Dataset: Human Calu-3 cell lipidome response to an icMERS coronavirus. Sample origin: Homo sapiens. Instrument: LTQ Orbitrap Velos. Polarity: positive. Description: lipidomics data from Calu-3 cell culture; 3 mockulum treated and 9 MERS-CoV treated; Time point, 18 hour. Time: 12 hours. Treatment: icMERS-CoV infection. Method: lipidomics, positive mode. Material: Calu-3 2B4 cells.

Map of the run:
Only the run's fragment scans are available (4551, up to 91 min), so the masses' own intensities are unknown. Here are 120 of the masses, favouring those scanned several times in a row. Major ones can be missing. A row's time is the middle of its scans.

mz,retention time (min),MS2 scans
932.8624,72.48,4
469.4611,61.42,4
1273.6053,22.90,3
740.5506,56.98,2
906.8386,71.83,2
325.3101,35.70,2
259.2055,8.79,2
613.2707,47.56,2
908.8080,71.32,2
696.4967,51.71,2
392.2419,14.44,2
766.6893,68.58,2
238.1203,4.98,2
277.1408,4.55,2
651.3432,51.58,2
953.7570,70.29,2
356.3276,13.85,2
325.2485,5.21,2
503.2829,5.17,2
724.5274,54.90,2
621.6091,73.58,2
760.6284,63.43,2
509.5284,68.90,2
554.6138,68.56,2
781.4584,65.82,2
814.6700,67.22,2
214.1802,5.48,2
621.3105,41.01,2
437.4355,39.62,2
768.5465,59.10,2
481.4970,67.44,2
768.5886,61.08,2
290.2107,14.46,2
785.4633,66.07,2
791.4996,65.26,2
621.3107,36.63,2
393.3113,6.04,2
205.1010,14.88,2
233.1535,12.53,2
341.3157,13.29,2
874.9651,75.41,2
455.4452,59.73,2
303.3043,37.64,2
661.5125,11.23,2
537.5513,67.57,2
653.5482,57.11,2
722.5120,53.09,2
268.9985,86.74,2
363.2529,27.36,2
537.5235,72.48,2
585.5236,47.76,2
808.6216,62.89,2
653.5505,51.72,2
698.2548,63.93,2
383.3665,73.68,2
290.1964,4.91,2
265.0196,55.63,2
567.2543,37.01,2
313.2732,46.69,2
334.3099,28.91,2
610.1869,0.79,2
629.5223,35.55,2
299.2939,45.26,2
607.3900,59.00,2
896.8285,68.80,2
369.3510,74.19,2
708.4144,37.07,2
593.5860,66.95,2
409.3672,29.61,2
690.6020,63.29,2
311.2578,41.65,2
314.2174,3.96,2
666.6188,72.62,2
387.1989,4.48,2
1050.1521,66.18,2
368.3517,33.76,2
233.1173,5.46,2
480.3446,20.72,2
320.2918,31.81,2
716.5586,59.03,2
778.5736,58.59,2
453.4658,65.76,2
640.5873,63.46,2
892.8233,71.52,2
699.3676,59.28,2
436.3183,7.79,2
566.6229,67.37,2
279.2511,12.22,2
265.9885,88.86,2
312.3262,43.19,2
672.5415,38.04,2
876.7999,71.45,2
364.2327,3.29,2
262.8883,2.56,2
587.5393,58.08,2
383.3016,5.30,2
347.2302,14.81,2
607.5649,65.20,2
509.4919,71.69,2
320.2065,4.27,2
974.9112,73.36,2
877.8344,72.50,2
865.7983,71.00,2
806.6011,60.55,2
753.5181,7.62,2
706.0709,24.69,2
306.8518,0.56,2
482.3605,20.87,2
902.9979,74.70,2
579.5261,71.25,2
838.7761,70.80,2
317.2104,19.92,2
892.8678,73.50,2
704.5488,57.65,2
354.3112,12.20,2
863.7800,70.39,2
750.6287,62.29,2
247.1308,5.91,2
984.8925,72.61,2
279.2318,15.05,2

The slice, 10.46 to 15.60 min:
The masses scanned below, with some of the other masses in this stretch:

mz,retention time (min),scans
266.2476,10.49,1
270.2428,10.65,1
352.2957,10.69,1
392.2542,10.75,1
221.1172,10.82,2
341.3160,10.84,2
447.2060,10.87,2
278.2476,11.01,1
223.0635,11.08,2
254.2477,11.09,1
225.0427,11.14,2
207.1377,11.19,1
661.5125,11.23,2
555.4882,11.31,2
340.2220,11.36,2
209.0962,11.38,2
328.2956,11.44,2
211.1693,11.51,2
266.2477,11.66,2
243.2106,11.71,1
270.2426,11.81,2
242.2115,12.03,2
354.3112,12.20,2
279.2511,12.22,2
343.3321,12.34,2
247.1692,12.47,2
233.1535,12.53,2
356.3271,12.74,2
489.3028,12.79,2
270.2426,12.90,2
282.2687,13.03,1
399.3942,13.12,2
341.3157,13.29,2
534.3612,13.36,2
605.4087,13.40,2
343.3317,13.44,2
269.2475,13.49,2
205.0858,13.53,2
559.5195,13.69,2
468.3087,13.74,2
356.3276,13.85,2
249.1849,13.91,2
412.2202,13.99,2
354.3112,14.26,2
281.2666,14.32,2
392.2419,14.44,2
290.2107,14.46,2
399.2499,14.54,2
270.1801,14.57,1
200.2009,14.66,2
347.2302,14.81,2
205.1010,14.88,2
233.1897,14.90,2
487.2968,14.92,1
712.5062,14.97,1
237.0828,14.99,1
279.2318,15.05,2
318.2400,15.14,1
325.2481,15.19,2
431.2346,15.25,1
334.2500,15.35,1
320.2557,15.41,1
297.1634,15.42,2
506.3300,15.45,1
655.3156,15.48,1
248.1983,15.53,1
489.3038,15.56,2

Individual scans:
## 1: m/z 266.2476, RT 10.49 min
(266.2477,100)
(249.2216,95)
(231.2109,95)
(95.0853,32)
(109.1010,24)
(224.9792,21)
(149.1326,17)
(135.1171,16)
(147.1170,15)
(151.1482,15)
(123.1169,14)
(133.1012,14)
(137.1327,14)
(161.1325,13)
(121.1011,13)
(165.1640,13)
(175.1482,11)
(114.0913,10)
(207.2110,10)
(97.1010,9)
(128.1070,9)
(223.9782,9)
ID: The ion is C17H32NO+.
Annotated peaks: 95.0853 = C7H11+; 97.1010 = C7H13+; 109.1010 = C8H13+; 114.0913 = C6H12NO+; 121.1011 = C9H13+; 123.1169 = C9H15+; 128.1070 = C7H14NO+; 133.1012 = C10H13+; 135.1171 = C10H15+; 137.1327 = C10H17+; 149.1326 = C11H17+; 151.1482 = C11H19+; 165.1640 = C12H21+; 207.2110 = C15H27+ (loss of C2H5NO); 231.2109 = C17H27+ (loss of H2O + NH3); 249.2216 = C17H29O+ (loss of NH3); 266.2477 = C17H32NO+ precursor

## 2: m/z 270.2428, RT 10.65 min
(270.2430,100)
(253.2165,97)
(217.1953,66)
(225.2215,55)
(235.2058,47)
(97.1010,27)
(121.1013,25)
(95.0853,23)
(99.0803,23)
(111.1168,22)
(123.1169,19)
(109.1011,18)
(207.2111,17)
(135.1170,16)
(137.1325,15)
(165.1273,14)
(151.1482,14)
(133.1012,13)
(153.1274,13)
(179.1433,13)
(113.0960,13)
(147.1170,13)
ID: The ion is C16H32NO2+.
Annotated peaks: 95.0853 = C7H11+; 97.1010 = C7H13+; 99.0803 = C6H11O+; 109.1011 = C8H13+; 111.1168 = C8H15+; 113.0960 = C7H13O+; 121.1013 = C9H13+; 123.1169 = C9H15+; 133.1012 = C10H13+; 135.1170 = C10H15+; 137.1325 = C10H17+; 147.1170 = C11H15+; 151.1482 = C11H19+; 153.1274 = C10H17O+; 207.2111 = C15H27+ (loss of CH5NO2); 217.1953 = C16H25+ (loss of 2 H2O + NH3); 225.2215 = C15H29O+ (loss of CH3NO); 235.2058 = C16H27O+ (loss of H2O + NH3); 253.2165 = C16H29O2+ (loss of NH3); 270.2430 = C16H32NO2+ precursor

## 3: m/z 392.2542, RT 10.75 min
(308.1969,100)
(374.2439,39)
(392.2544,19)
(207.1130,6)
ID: C21H34N3O4+; most likely C21H33N3O4 as [M+H]+. No structure assigned.
Candidates for C21H33N3O4 [M+H]+, with the chance of each: CC(C)(C)C(=O)Nc1cc(NC(=O)C(C)(C)C)c(O)c(NC(=O)C(C)(C)C)c1 (in silico) (0.04); CC(C)CC(=O)Nc1cc(NC(=O)CC(C)C)c(O)c(NC(=O)CC(C)C)c1 (in silico) (0.04); CCCCC(=O)Nc1cc(NC(=O)CCCC)c(O)c(NC(=O)CCCC)c1 (in silico) (0.03); none of these (0.89)
Annotated peaks: 207.1130 = C11H15N2O2+; 308.1969 = C16H26N3O3+ (loss of C5H8O); 374.2439 = C21H32N3O3+ (loss of H2O); 392.2544 = C21H34N3O4+ precursor

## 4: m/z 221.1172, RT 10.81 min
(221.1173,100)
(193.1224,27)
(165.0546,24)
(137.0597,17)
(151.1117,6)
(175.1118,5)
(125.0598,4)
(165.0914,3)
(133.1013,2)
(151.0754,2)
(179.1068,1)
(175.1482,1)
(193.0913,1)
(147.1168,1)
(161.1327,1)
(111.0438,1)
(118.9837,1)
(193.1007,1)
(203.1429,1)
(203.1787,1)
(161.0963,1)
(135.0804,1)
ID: The ion is C13H17O3+.
Annotated peaks: 125.0598 = C7H9O2+ (loss of C6H8O); 133.1013 = C10H13+ (loss of C3H4O3); 137.0597 = C8H9O2+ (loss of C5H8O); 147.1168 = C11H15+ (loss of C2H2O3); 151.0754 = C9H11O2+ (loss of C4H6O); 151.1117 = C10H15O+ (loss of C3H2O2); 165.0546 = C9H9O3+ (loss of C4H8); 165.0914 = C10H13O2+ (loss of C3H4O); 175.1118 = C12H15O+ (loss of CH2O2); 179.1068 = C11H15O2+ (loss of C2H2O); 193.1224 = C12H17O2+ (loss of CO); 221.1173 = C13H17O3+ precursor

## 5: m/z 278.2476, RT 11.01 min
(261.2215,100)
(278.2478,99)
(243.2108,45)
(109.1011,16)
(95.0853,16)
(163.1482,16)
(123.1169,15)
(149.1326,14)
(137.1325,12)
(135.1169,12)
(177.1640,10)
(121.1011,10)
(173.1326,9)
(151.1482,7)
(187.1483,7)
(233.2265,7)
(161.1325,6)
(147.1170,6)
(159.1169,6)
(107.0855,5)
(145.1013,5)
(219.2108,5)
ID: The ion is C18H32NO+.
Annotated peaks: 95.0853 = C7H11+; 107.0855 = C8H11+; 109.1011 = C8H13+; 121.1011 = C9H13+; 123.1169 = C9H15+; 135.1169 = C10H15+; 137.1325 = C10H17+; 145.1013 = C11H13+; 147.1170 = C11H15+; 149.1326 = C11H17+; 151.1482 = C11H19+; 161.1325 = C12H17+; 163.1482 = C12H19+; 177.1640 = C13H21+; 219.2108 = C16H27+ (loss of C2H5NO); 233.2265 = C17H29+ (loss of CH3NO); 243.2108 = C18H27+ (loss of H2O + NH3); 261.2215 = C18H29O+ (loss of NH3); 278.2478 = C18H32NO+ precursor

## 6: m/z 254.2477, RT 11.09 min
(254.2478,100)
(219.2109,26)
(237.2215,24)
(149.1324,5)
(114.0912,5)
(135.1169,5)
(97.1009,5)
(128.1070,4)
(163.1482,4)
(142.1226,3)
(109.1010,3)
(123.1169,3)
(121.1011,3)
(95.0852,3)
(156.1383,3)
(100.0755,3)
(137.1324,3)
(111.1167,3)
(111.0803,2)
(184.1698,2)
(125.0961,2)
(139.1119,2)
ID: C16H32NO+; most likely C16H31NO as [M+H]+. No structure assigned. Class: Fatty Acyls.
Annotated peaks: 95.0852 = C7H11+; 97.1009 = C7H13+; 100.0755 = C5H10NO+; 109.1010 = C8H13+; 111.0803 = C7H11O+; 111.1167 = C8H15+; 114.0912 = C6H12NO+; 121.1011 = C9H13+; 123.1169 = C9H15+; 125.0961 = C8H13O+; 128.1070 = C7H14NO+; 135.1169 = C10H15+; 137.1324 = C10H17+; 139.1119 = C9H15O+; 142.1226 = C8H16NO+; 156.1383 = C9H18NO+ (loss of C7H14); 184.1698 = C11H22NO+ (loss of C5H10); 219.2109 = C16H27+ (loss of H2O + NH3); 237.2215 = C16H29O+ (loss of NH3); 254.2478 = C16H32NO+ precursor

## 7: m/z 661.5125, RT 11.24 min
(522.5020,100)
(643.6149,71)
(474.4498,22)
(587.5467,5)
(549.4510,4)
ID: Likely inorganic or metal-containing ion.

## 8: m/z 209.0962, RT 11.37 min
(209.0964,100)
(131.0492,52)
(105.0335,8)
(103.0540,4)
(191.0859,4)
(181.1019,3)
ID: C15H13O+; most likely C15H12O as [M+H]+. No structure assigned.
Candidates for C15H12O [M+H]+, with the chance of each: Chalcone, O=C(C=Cc1ccccc1)c1ccccc1 (0.09); 3,3-diphenylprop-1-en-1-one, O=C=CC(c1ccccc1)c1ccccc1 (0.08); none of these (0.83)
Annotated peaks: 103.0540 = C8H7+; 105.0335 = C7H5O+; 131.0492 = C9H7O+ (loss of C6H6); 181.1019 = C14H13+ (loss of CO); 191.0859 = C15H11+ (loss of H2O); 209.0964 = C15H13O+ precursor

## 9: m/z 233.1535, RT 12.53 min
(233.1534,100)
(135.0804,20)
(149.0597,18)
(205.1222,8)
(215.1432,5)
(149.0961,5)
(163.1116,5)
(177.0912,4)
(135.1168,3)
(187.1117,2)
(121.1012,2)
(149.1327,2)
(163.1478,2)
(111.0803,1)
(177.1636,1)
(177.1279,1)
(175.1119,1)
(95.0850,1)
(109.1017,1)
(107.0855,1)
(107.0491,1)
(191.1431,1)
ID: The ion is C15H21O2+.
Annotated peaks: 95.0850 = C7H11+; 107.0855 = C8H11+; 109.1017 = C8H13+; 111.0803 = C7H11O+; 121.1012 = C9H13+; 135.0804 = C9H11O+ (loss of C6H10O); 135.1168 = C10H15+ (loss of C5H6O2); 149.0597 = C9H9O2+ (loss of C6H12); 149.0961 = C10H13O+ (loss of C5H8O); 149.1327 = C11H17+ (loss of C4H4O2); 163.1116 = C11H15O+ (loss of C4H6O); 163.1478 = C12H19+ (loss of C3H2O2); 175.1119 = C12H15O+ (loss of C3H6O); 177.0912 = C11H13O2+ (loss of C4H8); 177.1279 = C12H17O+ (loss of C3H4O); 177.1636 = C13H21+ (loss of C2O2); 187.1117 = C13H15O+ (loss of C2H6O); 205.1222 = C13H17O2+ (loss of C2H4); 215.1432 = C15H19O+ (loss of H2O); 233.1534 = C15H21O2+ precursor

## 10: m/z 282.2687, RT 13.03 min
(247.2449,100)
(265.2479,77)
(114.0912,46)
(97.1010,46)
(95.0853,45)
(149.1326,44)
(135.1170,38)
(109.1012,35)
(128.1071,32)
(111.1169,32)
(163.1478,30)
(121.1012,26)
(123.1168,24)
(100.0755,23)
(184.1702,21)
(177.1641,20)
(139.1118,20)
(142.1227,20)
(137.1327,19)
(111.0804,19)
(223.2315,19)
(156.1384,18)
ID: No confident formula. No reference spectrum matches.

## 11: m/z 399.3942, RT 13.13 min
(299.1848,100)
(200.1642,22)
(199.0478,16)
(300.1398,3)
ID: Ion formula probably C24H51N2O2+. This ion alone may not settle the call. Much of the strong signal is not assigned to this ion.

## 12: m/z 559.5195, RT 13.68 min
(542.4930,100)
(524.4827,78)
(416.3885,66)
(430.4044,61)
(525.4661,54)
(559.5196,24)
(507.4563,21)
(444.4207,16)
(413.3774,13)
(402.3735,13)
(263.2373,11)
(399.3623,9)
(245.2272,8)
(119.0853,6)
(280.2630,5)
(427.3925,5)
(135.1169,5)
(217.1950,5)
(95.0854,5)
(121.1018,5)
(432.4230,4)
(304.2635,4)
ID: Ion formula probably C36H67N2O2+.
Annotated peaks: 95.0854 = C7H11+; 119.0853 = C9H11+; 121.1018 = C9H13+; 135.1169 = C10H15+; 217.1950 = C16H25+; 245.2272 = C18H29+; 263.2373 = C18H31O+; 280.2630 = C18H34NO+; 304.2635 = C20H34NO+; 399.3623 = C28H47O+; 402.3735 = C27H48NO+; 413.3774 = C29H49O+; 416.3885 = C28H50NO+; 427.3925 = C30H51O+; 430.4044 = C29H52NO+; 444.4207 = C30H54NO+; 524.4827 = C36H62NO+ (loss of H2O + NH3); 542.4930 = C36H64NO2+ (loss of NH3); 559.5196 = C36H67N2O2+ precursor

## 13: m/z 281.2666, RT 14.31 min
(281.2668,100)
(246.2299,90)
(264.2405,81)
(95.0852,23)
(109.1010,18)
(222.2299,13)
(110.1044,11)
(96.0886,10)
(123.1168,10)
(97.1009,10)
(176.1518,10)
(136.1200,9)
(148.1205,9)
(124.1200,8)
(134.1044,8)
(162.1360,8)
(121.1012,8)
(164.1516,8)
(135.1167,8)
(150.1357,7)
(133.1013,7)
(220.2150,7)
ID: The ion is C18H34NO+. The selected precursor is its M+1 isotope peak.

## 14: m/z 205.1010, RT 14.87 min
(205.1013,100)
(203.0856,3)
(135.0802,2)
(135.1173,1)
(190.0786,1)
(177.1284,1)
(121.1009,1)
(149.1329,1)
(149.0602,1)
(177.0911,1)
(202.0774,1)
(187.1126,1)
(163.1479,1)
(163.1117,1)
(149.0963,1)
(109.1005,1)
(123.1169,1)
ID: Ion formula probably C16H13+. This spectrum alone may not be enough to confirm it.

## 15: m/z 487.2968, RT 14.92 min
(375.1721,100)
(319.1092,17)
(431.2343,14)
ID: [M+H]+ of C29H43O4P; best candidate, uncertain: CC(C)(C)c1cc2c(c(C(C)(C)C)c1)OP(=O)(O)Oc1c(cc(C(C)(C)C)cc1C(C)(C)C)C2.
Candidates for C29H43O4P [M+H]+, with the chance of each: CC(C)(C)c1cc2c(c(C(C)(C)C)c1)OP(=O)(O)Oc1c(cc(C(C)(C)C)cc1C(C)(C)C)C2 (0.53); CC(C)(C)c1ccc2c(C(C)(C)C)c1Cc1c(C(C)(C)C)ccc(c1C(C)(C)C)OP(=O)(O)O2 (0.04); COP1(=O)Oc2c(cc(C(C)(C)C)cc2C(C)(C)C)-c2cc(C(C)(C)C)cc(C(C)(C)C)c2O1 (0.04); CC(C)(C)c1cc2c(c(C(C)(C)C)c1)Cc1c(cc(C(C)(C)C)cc1C(C)(C)C)OP(=O)(O)O2 (0.04); none of these (0.35)
Annotated peaks: 319.1092 = C17H20O4P+; 375.1721 = C21H28O4P+; 431.2343 = C25H36O4P+ (loss of C4H8)

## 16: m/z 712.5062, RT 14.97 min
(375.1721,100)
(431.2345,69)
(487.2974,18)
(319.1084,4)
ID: Formula candidates: C43H71NO5P+, score 0.33. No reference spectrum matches.

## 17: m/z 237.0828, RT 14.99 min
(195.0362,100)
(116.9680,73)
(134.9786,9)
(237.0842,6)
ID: Likely inorganic or metal-containing ion.

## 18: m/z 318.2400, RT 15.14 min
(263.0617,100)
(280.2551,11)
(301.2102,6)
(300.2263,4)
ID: The ion is C18H33NNaO2+. This ion alone may not settle the call. Much of the strong signal is not assigned to this ion.

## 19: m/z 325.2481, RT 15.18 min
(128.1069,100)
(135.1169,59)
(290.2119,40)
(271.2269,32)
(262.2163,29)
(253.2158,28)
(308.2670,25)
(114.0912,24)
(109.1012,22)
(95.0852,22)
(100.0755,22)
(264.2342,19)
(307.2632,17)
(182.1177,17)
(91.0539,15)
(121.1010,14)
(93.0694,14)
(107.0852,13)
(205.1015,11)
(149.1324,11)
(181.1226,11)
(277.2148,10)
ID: Ion formula probably C18H33N2O3+. This scan alone may not settle the call.
Annotated peaks: 91.0539 = C7H7+; 93.0694 = C7H9+; 95.0852 = C7H11+; 100.0755 = C5H10NO+; 107.0852 = C8H11+; 109.1012 = C8H13+; 114.0912 = C6H12NO+; 121.1010 = C9H13+; 128.1069 = C7H14NO+; 135.1169 = C10H15+; 149.1324 = C11H17+; 181.1226 = C11H17O2+; 182.1177 = C10H16NO2+; 253.2158 = C16H29O2+ (loss of C2H4N2O); 262.2163 = C17H28NO+ (loss of CH5NO2); 271.2269 = C16H31O3+ (loss of C2H2N2); 290.2119 = C18H28NO2+ (loss of H2O + NH3)

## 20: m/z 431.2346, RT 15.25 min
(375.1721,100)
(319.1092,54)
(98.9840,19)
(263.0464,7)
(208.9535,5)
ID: Losses from the precursor: C4H8 to 375.1721. Formula candidates: C25H36O4P+, score 0.29. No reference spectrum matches.

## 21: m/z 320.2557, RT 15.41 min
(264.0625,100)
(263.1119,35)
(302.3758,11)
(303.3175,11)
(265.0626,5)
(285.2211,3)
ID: The ion is C18H35NNaO2+. This ion alone may not settle the call.

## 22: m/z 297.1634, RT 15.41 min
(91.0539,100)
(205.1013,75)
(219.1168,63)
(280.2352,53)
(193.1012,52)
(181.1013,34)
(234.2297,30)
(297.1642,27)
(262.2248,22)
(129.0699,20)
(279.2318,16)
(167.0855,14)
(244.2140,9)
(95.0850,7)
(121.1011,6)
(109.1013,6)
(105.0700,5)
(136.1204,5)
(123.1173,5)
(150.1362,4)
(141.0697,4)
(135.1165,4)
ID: The ion is C23H21+.
Annotated peaks: 91.0539 = C7H7+; 95.0850 = C7H11+; 105.0700 = C8H9+; 109.1013 = C8H13+; 121.1011 = C9H13+; 129.0699 = C10H9+; 141.0697 = C11H9+; 167.0855 = C13H11+; 181.1013 = C14H13+; 193.1012 = C15H13+; 205.1013 = C16H13+ (loss of C7H8); 219.1168 = C17H15+ (loss of C6H6); 297.1642 = C23H21+ precursor

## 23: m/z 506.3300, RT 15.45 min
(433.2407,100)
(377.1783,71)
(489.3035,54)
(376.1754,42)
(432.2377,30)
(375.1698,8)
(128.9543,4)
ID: Losses from the precursor: NH3 to 489.3035. Formula candidates: C29H48NO4S+, score 0.38. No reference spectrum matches.

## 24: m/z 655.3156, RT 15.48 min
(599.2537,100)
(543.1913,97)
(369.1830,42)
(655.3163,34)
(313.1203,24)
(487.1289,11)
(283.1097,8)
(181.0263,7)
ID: Losses from the precursor: C4H8 to 599.2537. Formula candidates: C33H53O9P2+, score 0.29. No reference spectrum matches.

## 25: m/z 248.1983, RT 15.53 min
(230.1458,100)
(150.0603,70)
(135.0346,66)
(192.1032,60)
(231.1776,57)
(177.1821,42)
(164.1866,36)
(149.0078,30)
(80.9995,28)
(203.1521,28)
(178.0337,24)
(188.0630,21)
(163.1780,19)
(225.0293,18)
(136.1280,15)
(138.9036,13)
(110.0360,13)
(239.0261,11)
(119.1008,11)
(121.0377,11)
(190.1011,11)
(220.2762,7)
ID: The ion is C14H27NNaO+. This ion alone may not settle the call. Much of the strong signal is not assigned to this ion.

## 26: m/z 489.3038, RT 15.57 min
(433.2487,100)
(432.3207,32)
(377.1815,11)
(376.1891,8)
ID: Ion formula probably C29H44O4P+. The selected precursor is its M+2 isotope peak.

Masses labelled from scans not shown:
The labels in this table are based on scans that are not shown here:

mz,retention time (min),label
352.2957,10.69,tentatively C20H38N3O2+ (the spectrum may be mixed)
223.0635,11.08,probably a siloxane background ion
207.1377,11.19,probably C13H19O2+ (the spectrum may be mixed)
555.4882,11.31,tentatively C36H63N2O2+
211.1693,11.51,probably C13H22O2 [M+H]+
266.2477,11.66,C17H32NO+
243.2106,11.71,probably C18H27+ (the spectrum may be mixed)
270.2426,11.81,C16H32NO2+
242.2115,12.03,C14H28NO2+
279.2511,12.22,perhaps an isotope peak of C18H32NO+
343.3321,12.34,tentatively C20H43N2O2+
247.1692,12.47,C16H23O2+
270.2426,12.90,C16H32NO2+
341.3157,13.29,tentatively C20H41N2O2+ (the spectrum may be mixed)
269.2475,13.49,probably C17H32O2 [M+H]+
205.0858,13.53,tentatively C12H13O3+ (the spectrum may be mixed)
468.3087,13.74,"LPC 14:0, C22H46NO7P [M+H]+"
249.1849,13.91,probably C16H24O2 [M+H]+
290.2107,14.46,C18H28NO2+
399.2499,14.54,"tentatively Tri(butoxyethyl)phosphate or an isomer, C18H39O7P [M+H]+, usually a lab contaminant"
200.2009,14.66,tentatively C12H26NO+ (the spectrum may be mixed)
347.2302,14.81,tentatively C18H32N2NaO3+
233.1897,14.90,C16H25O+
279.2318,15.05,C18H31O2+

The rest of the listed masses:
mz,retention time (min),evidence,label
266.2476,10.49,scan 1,C17H32NO+
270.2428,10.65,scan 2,C16H32NO2+
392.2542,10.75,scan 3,probably C21H33N3O4 [M+H]+
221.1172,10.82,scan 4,C13H17O3+
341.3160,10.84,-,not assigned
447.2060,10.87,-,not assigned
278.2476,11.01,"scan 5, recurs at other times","C18H32NO+ (perhaps background, or a peak's tail)"
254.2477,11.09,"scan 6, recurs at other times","probably C16H31NO [M+H]+ (perhaps background, or a peak's tail)"
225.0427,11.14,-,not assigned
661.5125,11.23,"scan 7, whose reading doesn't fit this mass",not assigned
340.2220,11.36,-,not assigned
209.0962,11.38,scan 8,probably C15H12O [M+H]+
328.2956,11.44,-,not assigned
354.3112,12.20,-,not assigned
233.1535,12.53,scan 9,C15H21O2+
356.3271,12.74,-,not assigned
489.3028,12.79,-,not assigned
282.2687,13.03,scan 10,not assigned
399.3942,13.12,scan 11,tentatively C24H51N2O2+ (the spectrum may be mixed)
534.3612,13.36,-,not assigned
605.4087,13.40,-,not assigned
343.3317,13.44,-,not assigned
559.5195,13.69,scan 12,tentatively C36H67N2O2+
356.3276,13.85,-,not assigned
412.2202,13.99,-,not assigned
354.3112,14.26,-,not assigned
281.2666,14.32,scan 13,perhaps an isotope peak of C18H34NO+
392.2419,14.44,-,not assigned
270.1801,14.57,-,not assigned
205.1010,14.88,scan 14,tentatively C16H13+
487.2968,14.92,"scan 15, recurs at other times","tentatively CC(C)(C)c1cc2c(c(C(C)(C)C)c1)OP(=O)(O)Oc1c(cc(C(C)(C)C)cc1C(C)(C)C)C2, C29H43O4P [M+H]+, usually a lab contaminant (perhaps background, or a peak's tail)"
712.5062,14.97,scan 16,not assigned
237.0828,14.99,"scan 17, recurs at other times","probably an inorganic or metal-containing ion (perhaps background, or a peak's tail)"
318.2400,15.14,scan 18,probably C18H33NNaO2+ (the spectrum may be mixed)
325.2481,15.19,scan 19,tentatively C18H33N2O3+
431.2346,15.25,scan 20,not assigned
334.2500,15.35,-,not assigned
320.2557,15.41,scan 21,probably C18H35NNaO2+
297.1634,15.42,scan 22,C23H21+
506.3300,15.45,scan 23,not assigned
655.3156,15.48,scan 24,not assigned
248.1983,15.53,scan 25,probably C14H27NNaO+ (the spectrum may be mixed)
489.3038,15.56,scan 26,perhaps an isotope peak of C29H44O4P+